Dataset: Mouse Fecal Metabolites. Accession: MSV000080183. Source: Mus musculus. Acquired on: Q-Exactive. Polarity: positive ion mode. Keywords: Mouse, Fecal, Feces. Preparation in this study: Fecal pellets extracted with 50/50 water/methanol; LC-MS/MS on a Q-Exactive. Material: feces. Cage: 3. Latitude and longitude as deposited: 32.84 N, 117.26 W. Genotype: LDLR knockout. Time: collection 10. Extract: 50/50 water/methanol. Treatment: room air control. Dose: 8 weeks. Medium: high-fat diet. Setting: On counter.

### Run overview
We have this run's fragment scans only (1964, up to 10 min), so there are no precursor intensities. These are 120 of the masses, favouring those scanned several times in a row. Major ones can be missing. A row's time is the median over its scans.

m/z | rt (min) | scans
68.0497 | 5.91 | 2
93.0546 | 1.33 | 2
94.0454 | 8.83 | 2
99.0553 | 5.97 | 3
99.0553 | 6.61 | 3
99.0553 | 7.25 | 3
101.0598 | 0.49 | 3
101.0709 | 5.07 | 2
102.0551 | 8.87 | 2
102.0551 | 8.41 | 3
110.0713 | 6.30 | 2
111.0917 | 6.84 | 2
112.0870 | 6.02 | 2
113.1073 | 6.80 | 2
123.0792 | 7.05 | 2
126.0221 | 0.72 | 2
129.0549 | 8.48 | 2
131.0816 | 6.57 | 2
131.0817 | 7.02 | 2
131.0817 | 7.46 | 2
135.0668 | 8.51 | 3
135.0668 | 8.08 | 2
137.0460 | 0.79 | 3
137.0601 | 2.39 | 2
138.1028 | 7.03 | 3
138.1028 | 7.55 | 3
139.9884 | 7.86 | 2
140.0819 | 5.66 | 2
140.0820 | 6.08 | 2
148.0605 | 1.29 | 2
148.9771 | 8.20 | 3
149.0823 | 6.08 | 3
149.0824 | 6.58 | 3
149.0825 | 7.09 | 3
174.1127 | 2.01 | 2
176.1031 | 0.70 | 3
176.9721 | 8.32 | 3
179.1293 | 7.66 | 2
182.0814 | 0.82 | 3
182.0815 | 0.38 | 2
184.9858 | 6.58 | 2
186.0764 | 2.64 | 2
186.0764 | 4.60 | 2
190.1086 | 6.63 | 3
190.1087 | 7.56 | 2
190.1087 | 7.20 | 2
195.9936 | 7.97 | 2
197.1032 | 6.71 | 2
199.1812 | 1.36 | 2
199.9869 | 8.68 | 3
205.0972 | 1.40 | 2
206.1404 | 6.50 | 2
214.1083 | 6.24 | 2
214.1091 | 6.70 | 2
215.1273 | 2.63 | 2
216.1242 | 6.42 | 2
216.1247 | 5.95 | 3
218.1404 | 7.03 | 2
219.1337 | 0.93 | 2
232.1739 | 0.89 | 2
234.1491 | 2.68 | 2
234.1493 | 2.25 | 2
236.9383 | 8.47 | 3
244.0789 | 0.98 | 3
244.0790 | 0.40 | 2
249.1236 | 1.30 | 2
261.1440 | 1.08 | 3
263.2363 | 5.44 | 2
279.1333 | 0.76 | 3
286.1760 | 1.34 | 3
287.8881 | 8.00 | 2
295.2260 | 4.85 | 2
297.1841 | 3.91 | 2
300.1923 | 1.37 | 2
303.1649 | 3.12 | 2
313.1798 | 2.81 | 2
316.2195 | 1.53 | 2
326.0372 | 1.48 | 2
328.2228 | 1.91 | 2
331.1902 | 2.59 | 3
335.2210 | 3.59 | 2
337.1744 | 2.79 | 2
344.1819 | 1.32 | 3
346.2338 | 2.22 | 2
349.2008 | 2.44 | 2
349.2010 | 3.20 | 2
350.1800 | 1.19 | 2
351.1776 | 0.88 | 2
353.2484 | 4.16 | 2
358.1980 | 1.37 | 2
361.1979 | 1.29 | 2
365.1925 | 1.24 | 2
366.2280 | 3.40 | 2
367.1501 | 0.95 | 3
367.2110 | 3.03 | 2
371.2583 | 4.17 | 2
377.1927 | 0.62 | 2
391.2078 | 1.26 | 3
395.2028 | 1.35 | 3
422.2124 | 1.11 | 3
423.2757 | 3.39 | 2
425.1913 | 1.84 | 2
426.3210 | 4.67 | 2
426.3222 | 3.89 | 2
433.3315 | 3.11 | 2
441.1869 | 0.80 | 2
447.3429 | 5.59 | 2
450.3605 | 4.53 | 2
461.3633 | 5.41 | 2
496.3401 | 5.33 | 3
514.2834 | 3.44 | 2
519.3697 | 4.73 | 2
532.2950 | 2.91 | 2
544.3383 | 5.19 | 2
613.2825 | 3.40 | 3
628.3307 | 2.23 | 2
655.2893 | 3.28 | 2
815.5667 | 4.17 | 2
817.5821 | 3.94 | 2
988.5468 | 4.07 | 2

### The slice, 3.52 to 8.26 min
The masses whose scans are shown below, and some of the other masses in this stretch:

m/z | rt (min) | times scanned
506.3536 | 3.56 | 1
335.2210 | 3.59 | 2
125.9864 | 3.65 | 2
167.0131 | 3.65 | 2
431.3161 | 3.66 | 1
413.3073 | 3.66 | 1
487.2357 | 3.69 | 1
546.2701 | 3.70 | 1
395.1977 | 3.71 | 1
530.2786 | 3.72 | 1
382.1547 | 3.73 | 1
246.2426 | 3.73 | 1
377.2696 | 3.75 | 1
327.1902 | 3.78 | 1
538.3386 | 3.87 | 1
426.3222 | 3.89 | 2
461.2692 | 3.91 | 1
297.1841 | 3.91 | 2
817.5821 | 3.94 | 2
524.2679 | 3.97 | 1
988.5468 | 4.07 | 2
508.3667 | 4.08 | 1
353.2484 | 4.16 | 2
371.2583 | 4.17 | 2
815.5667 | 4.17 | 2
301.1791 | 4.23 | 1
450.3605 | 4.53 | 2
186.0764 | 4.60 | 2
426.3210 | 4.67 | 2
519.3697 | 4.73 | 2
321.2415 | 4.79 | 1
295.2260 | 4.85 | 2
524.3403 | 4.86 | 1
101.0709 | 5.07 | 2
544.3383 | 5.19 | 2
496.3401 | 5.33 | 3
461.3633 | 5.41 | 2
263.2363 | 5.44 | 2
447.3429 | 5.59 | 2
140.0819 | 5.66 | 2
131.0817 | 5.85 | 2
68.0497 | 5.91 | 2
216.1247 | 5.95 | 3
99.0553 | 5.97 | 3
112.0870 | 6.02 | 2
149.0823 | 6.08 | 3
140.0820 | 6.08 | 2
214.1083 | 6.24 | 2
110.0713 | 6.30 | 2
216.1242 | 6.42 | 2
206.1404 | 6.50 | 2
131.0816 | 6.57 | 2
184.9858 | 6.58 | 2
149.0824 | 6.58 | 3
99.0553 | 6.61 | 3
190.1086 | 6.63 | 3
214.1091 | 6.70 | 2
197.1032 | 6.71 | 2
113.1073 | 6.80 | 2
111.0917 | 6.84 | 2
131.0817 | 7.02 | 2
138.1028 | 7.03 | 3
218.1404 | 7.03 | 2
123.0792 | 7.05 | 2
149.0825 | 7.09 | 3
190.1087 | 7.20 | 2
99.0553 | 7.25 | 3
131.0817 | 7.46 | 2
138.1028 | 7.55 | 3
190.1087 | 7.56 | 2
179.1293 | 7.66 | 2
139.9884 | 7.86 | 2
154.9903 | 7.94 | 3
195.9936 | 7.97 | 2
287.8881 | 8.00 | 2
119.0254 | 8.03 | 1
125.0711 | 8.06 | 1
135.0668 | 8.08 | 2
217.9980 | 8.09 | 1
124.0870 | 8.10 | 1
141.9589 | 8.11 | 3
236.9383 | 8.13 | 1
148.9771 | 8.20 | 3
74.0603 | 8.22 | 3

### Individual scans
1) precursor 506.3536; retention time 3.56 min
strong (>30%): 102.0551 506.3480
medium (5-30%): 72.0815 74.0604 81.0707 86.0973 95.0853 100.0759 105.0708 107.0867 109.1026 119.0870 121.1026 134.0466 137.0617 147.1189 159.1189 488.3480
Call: Small ions: 105.0708 C8H9+, 102.0551 C4H8NO2+, 95.0853 C7H11+, 86.0973 C5H12N+, 81.0707 C6H9+, 74.0604 C3H8NO+, 72.0815 C4H10N+. Possible markers: 86.0973 (leucine or isoleucine immonium).

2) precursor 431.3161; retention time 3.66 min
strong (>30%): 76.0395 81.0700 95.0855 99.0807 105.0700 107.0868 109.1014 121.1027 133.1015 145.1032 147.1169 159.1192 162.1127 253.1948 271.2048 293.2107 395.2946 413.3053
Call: The ion is C27H43O4+.

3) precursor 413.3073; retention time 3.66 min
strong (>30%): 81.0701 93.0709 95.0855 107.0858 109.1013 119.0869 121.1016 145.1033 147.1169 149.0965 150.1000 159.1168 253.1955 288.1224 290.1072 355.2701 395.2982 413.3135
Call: The ion is C27H41O3+. A better scan would help confirm this.

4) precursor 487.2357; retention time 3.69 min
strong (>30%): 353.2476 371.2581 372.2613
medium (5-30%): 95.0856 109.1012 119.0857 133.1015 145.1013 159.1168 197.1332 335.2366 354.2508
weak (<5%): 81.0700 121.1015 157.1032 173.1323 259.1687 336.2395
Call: Best ion formula, uncertain: C24H39O8S+. A better scan would help confirm this.

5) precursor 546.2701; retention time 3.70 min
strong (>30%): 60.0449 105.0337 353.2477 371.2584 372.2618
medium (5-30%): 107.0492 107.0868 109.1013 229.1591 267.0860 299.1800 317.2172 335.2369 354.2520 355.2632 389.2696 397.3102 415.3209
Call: Best ion formula, uncertain: C26H44NO9S+. Confidence 0.52.
Peaks:
105.0337 = C7H5O+
107.0492 = C7H7O+
109.1013 = C8H13+
229.1591 = C16H21O+
267.0860 = C13H15O6+
299.1800 = C23H23+
335.2369 = C24H31O+
353.2477 = C24H33O2+
355.2632 = C24H35O2+
371.2584 = C24H35O3+

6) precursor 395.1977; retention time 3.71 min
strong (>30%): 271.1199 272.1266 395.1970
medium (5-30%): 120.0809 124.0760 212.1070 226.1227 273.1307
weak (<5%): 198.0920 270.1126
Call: Best ion formula, uncertain: C23H27N2O4+. Confidence 0.81.
Peaks:
120.0809 = C8H10N+
124.0760 = C7H10NO+
198.0920 = C13H12NO+
212.1070 = C14H14NO+
226.1227 = C15H16NO+
270.1126 = C16H16NO3+
271.1199 = C16H17NO3+•
272.1266 = C16H18NO3+
395.1970 = precursor

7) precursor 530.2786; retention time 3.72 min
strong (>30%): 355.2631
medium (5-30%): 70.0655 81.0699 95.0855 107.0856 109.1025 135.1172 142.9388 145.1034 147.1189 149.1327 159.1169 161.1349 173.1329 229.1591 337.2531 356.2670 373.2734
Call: Best ion formula, uncertain: C22H44NO13+. The call may need more than this one scan.

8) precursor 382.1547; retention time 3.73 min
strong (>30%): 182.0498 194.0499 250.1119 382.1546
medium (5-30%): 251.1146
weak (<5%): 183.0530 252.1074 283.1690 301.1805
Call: Likely CSc1nc(NCC=C(C)C)c2ncn(C3OC(CO)C(O)C3O)c2n1 (C16H23N5O4S, [M+H]+). Confidence 0.74.
Peaks:
182.0498 = C6H8N5S+
194.0499 = C7H8N5S+
250.1119 = C11H16N5S+ (piece *n1cnc2c(NCC=C(C)C)nc(SC)nc21)
382.1546 = precursor
Structure candidates for C16H23N5O4S [M+H]+, most likely first:
CSc1nc(NCC=C(C)C)c2ncn(C3OC(CO)C(O)C3O)c2n1, p=74%
something else, p=26%

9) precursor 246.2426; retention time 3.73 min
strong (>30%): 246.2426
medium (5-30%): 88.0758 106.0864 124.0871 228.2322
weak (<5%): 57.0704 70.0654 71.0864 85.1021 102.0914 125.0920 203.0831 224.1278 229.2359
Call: The ion is C14H32NO2+. Confidence 1.00. Class: Fatty Acyls.
Peaks:
57.0704 = C4H9+
71.0864 = C5H11+
85.1021 = C6H13+
228.2322 = C14H30NO+
246.2426 = precursor

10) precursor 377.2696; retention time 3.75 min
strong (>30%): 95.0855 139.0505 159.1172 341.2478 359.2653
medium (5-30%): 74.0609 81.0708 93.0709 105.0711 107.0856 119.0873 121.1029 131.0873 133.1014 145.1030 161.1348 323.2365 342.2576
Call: Best ion formula, uncertain: C23H37O4+.

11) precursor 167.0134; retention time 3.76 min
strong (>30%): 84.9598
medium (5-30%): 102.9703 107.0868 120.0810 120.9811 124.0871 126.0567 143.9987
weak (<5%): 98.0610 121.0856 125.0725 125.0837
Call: Probably not a sample metabolite as such: calcium adduct ion, CaC5H7N2O2+. A better scan would help confirm this. Confidence 0.85.

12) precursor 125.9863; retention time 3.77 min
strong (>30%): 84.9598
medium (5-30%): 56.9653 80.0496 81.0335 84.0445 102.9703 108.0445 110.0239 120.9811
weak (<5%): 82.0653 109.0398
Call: Probably not a sample metabolite as such: calcium adduct ion, CaC3H4NO2+. Confidence 0.65.

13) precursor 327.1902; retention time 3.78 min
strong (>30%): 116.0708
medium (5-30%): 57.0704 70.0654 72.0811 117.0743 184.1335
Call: Likely formula C16H26N2O5 ([M+H]+, ion C16H27N2O5+). Confidence 0.98.
Peaks:
57.0704 = C4H9+
70.0654 = C4H8N+
72.0811 = C4H10N+
116.0708 = C5H10NO2+
184.1335 = C10H18NO2+
Structure candidates for C16H26N2O5 [M+H]+, most likely first:
CC(C)CC(=O)C(=O)NC(C(=O)N1CCCC1C(=O)O)C(C)C (in silico), p=7%
CCC(C)C(=O)C(=O)NC(C(=O)N1CCCC1C(=O)O)C(C)C (in silico), p=5%
something else, p=88%

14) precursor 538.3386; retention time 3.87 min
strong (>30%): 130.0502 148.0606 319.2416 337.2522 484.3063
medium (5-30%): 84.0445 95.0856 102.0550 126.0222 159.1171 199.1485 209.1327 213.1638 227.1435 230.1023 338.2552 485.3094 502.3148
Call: Level 2: Glu-CA | C29H47NO8 | [M+H]+ | CC(CCC(=O)NC(CCC(=O)O)C(=O)O)C1CCC2C3C(O)CC4CC(O)CCC4(C)C3CC(O)C12C The spectrum does not separate it from Glu-aMCA (CC(CCC(=O)NC(CCC(=O)O)C(=O)O)C1CCC2C3C(O)C(O)C4CC(O)CCC4(C)C3CCC12C).
Peaks:
84.0445 = C4H6NO+
95.0856 = C7H11+
102.0550 = C4H8NO2+
130.0502 = C5H8NO3+
148.0606 = C5H10NO4+
159.1171 = C12H15+
199.1485 = C15H19+
209.1327 = C16H17+
213.1638 = C16H21+
227.1435 = C16H19O+
230.1023 = C10H16NO5+
484.3063 = C29H42NO5+
502.3148 = C29H44NO6+

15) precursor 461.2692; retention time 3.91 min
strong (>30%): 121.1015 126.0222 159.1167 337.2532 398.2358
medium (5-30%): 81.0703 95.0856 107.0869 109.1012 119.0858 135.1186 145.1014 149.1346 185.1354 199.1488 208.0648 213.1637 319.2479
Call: The ion is C22H41N2O6S+. Another ion of the same compound would help confirm this. Confidence 0.92.
Peaks:
81.0703 = C6H9+
95.0856 = C7H11+
109.1012 = C8H13+
119.0858 = C9H11+
121.1015 = C9H13+
126.0222 = C2H8NO3S+
145.1014 = C11H13+
159.1167 = C12H15+
185.1354 = C11H21S+
199.1488 = C15H19+
208.0648 = C7H14NO4S+
213.1637 = C16H21+
319.2479 = C17H35O5+
337.2532 = C16H37N2O3S+
398.2358 = C21H36NO4S+

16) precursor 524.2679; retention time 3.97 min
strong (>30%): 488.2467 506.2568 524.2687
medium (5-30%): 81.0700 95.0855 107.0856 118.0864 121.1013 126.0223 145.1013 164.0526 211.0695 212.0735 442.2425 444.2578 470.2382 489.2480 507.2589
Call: The ion is C27H42NO7S+. Confidence 0.96.
Peaks:
81.0700 = C6H9+
95.0855 = C7H11+
107.0856 = C8H11+
118.0864 = C5H12NO2+
121.1013 = C9H13+
126.0223 = C2H8NO3S+
145.1013 = C11H13+
164.0526 = C9H10NS+
212.0735 = C10H14NO2S+
442.2425 = C26H36NO3S+
444.2578 = C26H38NO3S+
470.2382 = C27H36NO4S+
488.2467 = C27H38NO5S+
506.2568 = C27H40NO6S+
524.2687 = precursor

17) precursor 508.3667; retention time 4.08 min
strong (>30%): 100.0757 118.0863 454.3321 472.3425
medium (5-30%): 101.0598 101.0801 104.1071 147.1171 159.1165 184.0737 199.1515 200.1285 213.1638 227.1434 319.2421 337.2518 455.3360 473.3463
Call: Best ion formula, uncertain: C29H50NO6+. Confidence 0.69.
Peaks:
100.0757 = C5H10NO+
101.0598 = C5H9O2+
104.1071 = C5H14NO+
118.0863 = C5H12NO2+
147.1171 = C11H15+
159.1165 = C12H15+
200.1285 = C10H18NO3+
213.1638 = C16H21+
227.1434 = C16H19O+
454.3321 = C29H44NO3+
472.3425 = C29H46NO4+
Structure candidates for C29H49NO6 [M+H]+, most likely first:
Val-gMCA, CC(C)C(NC(=O)CCC(C)C1CCC2C3C(O)C(O)C4CC(O)CCC4(C)C3CCC12C)C(=O)O (in silico), p=8%
Val-CA, CC(C)C(NC(=O)CCC(C)C1CCC2C3C(O)CC4CC(O)CCC4(C)C3CC(O)C12C)C(=O)O, p=7%
something else, p=85%

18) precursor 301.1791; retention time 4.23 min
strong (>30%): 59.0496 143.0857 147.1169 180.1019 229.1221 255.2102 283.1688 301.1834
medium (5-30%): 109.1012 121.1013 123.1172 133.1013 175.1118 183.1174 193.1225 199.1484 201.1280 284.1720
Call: The ion is C19H25O3+. Confidence 0.91.
Peaks:
59.0496 = C3H7O+
109.1012 = C8H13+
121.1013 = C9H13+
123.1172 = C9H15+
133.1013 = C10H13+
143.0857 = C11H11+
147.1169 = C11H15+
175.1118 = C12H15O+
183.1174 = C14H15+
193.1225 = C12H17O2+
199.1484 = C15H19+
201.1280 = C14H17O+
229.1221 = C15H17O2+
283.1688 = C19H23O2+
301.1834 = precursor

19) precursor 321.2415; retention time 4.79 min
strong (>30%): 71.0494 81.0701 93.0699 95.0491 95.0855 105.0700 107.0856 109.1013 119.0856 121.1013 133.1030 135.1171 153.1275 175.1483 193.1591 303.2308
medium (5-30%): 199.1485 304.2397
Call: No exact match. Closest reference: FA 18:4 ([M+H]+ 277.2162), shifted by +44.0262 (+C2H4O). (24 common, 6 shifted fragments) So [M+H]+ of C20H32O3. Treat the relationship as a lead only.
Peaks:
81.0701 = C6H9+
93.0699 = C7H9+
95.0855 = C7H11+
105.0700 = C8H9+
107.0856 = C8H11+
109.1013 = C8H13+
119.0856 = C9H11+
121.1013 = C9H13+
135.1171 = C10H15+
153.1275 = C10H17O+
175.1483 = C13H19+
193.1591 = C13H21O+
303.2308 = C20H31O2+

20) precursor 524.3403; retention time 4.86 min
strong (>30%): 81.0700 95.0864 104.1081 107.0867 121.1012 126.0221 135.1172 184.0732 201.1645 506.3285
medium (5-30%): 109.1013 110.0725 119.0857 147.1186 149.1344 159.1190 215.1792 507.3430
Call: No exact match. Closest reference: (((7b)-7-hydroxy-24-oxocholan-24-yl)amino)ethanesulfonic acid, CC(CCC(=O)NCCS(=O)(=O)O)C1CCC2C3C(O)CC4CCCCC4(C)C3CCC12C ([M+H-H2O]+ 466.2986), shifted by +58.0419 (+C3H6O). (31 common, 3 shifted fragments) Ion formula C29H50NO5S+. The link is tentative.
Peaks:
81.0700 = C6H9+
95.0864 = C7H11+
109.1013 = C8H13+
119.0857 = C9H11+
121.1012 = C9H13+
126.0221 = C2H8NO3S+
135.1172 = C10H15+
201.1645 = C15H21+
215.1792 = C16H23+

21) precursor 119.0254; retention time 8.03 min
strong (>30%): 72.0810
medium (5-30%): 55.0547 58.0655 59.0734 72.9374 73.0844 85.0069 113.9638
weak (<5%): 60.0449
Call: Small ions: 55.0547 C4H7+.

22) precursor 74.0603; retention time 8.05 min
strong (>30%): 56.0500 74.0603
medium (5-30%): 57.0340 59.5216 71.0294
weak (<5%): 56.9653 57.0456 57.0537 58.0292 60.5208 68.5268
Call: Likely formula C3H7NO ([M+H]+, ion C3H8NO+). Confidence 0.98.
Peaks:
56.0500 = C3H6N+
57.0340 = C3H5O+
58.0292 = C2H4NO+
74.0603 = precursor
Structure candidates for C3H7NO [M+H]+, most likely first:
Aminoacetone, CC(=O)CN, p=26%
Propanamide, CCC(N)=O, p=4%
3-Aminopropanal, NCCC=O, p=3%
something else, p=67%

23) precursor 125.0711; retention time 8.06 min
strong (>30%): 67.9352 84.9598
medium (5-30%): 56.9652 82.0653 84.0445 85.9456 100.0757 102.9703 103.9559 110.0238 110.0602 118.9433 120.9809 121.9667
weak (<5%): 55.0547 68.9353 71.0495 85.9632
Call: Best ion formula, uncertain: C6H9N2O+. Much of the strong signal is not assigned to this ion.

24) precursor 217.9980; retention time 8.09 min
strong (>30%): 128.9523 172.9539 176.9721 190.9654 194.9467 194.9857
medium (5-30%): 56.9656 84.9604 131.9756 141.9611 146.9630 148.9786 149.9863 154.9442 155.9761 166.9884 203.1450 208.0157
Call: Reads as inorganic or metal-containing ion. Confidence 0.80.

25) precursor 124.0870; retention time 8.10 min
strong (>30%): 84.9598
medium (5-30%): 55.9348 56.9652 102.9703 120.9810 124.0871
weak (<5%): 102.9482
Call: Best ion formula, uncertain: C6H10N3+. The call may need more than this one scan. Much of the strong signal is not assigned to this ion.

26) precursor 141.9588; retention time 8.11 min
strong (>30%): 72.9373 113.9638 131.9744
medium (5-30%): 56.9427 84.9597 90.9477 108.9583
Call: Reads as inorganic or metal-containing ion. Confidence 0.80.

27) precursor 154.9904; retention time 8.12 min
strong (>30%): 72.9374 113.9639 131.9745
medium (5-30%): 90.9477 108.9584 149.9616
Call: Reads as inorganic or metal-containing ion. Confidence 0.80.

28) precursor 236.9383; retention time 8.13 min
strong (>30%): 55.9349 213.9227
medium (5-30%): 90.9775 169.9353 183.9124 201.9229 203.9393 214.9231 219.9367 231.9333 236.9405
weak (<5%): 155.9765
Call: Reads as inorganic or metal-containing ion. Confidence 0.80.

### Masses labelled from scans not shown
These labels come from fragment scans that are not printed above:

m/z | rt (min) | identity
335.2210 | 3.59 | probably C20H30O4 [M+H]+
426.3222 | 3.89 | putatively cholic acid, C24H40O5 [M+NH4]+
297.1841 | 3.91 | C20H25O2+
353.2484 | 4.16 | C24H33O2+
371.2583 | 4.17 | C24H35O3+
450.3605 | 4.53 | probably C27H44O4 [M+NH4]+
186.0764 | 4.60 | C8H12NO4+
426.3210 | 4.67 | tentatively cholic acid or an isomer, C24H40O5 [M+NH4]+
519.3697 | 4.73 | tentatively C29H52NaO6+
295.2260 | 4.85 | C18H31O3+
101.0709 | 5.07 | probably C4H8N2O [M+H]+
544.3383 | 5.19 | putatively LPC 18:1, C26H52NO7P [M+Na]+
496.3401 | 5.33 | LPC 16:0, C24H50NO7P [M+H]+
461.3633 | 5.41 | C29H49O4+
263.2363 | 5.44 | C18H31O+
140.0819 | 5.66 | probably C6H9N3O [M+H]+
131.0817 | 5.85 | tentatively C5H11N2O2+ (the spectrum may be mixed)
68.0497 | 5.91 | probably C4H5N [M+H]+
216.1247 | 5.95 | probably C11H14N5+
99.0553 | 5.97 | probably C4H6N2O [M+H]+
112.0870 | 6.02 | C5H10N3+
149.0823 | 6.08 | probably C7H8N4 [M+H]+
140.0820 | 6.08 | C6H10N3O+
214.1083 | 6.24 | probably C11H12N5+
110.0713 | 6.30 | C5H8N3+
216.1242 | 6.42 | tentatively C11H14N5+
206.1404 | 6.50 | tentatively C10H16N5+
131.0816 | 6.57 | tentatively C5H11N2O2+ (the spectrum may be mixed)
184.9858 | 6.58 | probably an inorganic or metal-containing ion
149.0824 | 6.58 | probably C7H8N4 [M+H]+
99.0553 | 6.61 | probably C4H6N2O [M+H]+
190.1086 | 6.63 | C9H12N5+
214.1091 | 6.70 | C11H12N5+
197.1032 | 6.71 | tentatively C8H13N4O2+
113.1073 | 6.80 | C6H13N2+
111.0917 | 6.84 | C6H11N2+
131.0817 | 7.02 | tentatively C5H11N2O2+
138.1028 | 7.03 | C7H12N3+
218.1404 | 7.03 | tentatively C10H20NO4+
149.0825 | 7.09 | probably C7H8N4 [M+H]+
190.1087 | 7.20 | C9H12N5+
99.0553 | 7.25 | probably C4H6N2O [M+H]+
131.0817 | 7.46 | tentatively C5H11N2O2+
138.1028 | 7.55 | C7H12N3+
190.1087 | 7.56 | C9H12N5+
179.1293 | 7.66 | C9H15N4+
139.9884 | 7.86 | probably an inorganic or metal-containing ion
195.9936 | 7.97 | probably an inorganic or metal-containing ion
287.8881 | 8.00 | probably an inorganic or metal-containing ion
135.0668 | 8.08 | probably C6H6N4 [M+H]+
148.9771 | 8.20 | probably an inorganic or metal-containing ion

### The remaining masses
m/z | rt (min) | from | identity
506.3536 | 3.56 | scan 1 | unassigned
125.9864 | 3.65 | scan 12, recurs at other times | probably a calcium adduct ion (perhaps background, or a peak's tail)
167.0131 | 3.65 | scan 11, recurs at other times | probably a calcium adduct ion (perhaps background, or a peak's tail)
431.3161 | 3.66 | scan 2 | probably C27H43O4+
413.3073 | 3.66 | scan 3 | probably C27H41O3+
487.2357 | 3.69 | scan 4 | tentatively C24H39O8S+
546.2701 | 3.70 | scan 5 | tentatively C26H44NO9S+
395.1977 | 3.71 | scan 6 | tentatively C23H27N2O4+
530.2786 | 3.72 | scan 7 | tentatively C22H44NO13+
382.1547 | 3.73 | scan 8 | likely CSc1nc(NCC=C(C)C)c2ncn(C3OC(CO)C(O)C3O)c2n1, C16H23N5O4S [M+H]+
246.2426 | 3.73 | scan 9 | C14H32NO2+
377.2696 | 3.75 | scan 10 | tentatively C23H37O4+
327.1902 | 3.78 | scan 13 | probably C16H26N2O5 [M+H]+
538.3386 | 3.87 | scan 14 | putatively Glu-CA or an isomer, C29H47NO8 [M+H]+
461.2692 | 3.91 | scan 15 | probably C22H41N2O6S+
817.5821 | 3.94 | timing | probably [2M+H]+ of the molecule that gives 426.3222 (putatively cholic acid)
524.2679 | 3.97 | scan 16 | C27H42NO7S+
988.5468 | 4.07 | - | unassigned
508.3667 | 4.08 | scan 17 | tentatively C29H50NO6+
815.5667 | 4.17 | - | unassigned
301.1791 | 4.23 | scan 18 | C19H25O3+
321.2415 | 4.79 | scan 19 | probably C20H32O3 [M+H]+
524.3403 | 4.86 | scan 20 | C29H50NO5S+
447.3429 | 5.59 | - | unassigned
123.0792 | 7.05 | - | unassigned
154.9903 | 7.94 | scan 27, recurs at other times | probably an inorganic or metal-containing ion (perhaps background, or a peak's tail)
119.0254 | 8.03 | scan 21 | unassigned
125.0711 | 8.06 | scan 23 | tentatively C6H9N2O+ (the spectrum may be mixed)
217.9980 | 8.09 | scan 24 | probably an inorganic or metal-containing ion
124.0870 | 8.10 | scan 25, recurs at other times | tentatively C6H10N3+ (the spectrum may be mixed) (perhaps background, or a peak's tail)
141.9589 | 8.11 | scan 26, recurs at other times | probably an inorganic or metal-containing ion (perhaps background, or a peak's tail)
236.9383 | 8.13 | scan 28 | probably an inorganic or metal-containing ion
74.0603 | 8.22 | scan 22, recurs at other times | probably C3H7NO [M+H]+ (perhaps background, or a peak's tail)

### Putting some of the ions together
- At 3.89 min, 2 masses probably come from one molecule, putatively cholic acid (C24H40O5): 426.3222 [M+NH4]+ and 817.5821 [2M+H]+.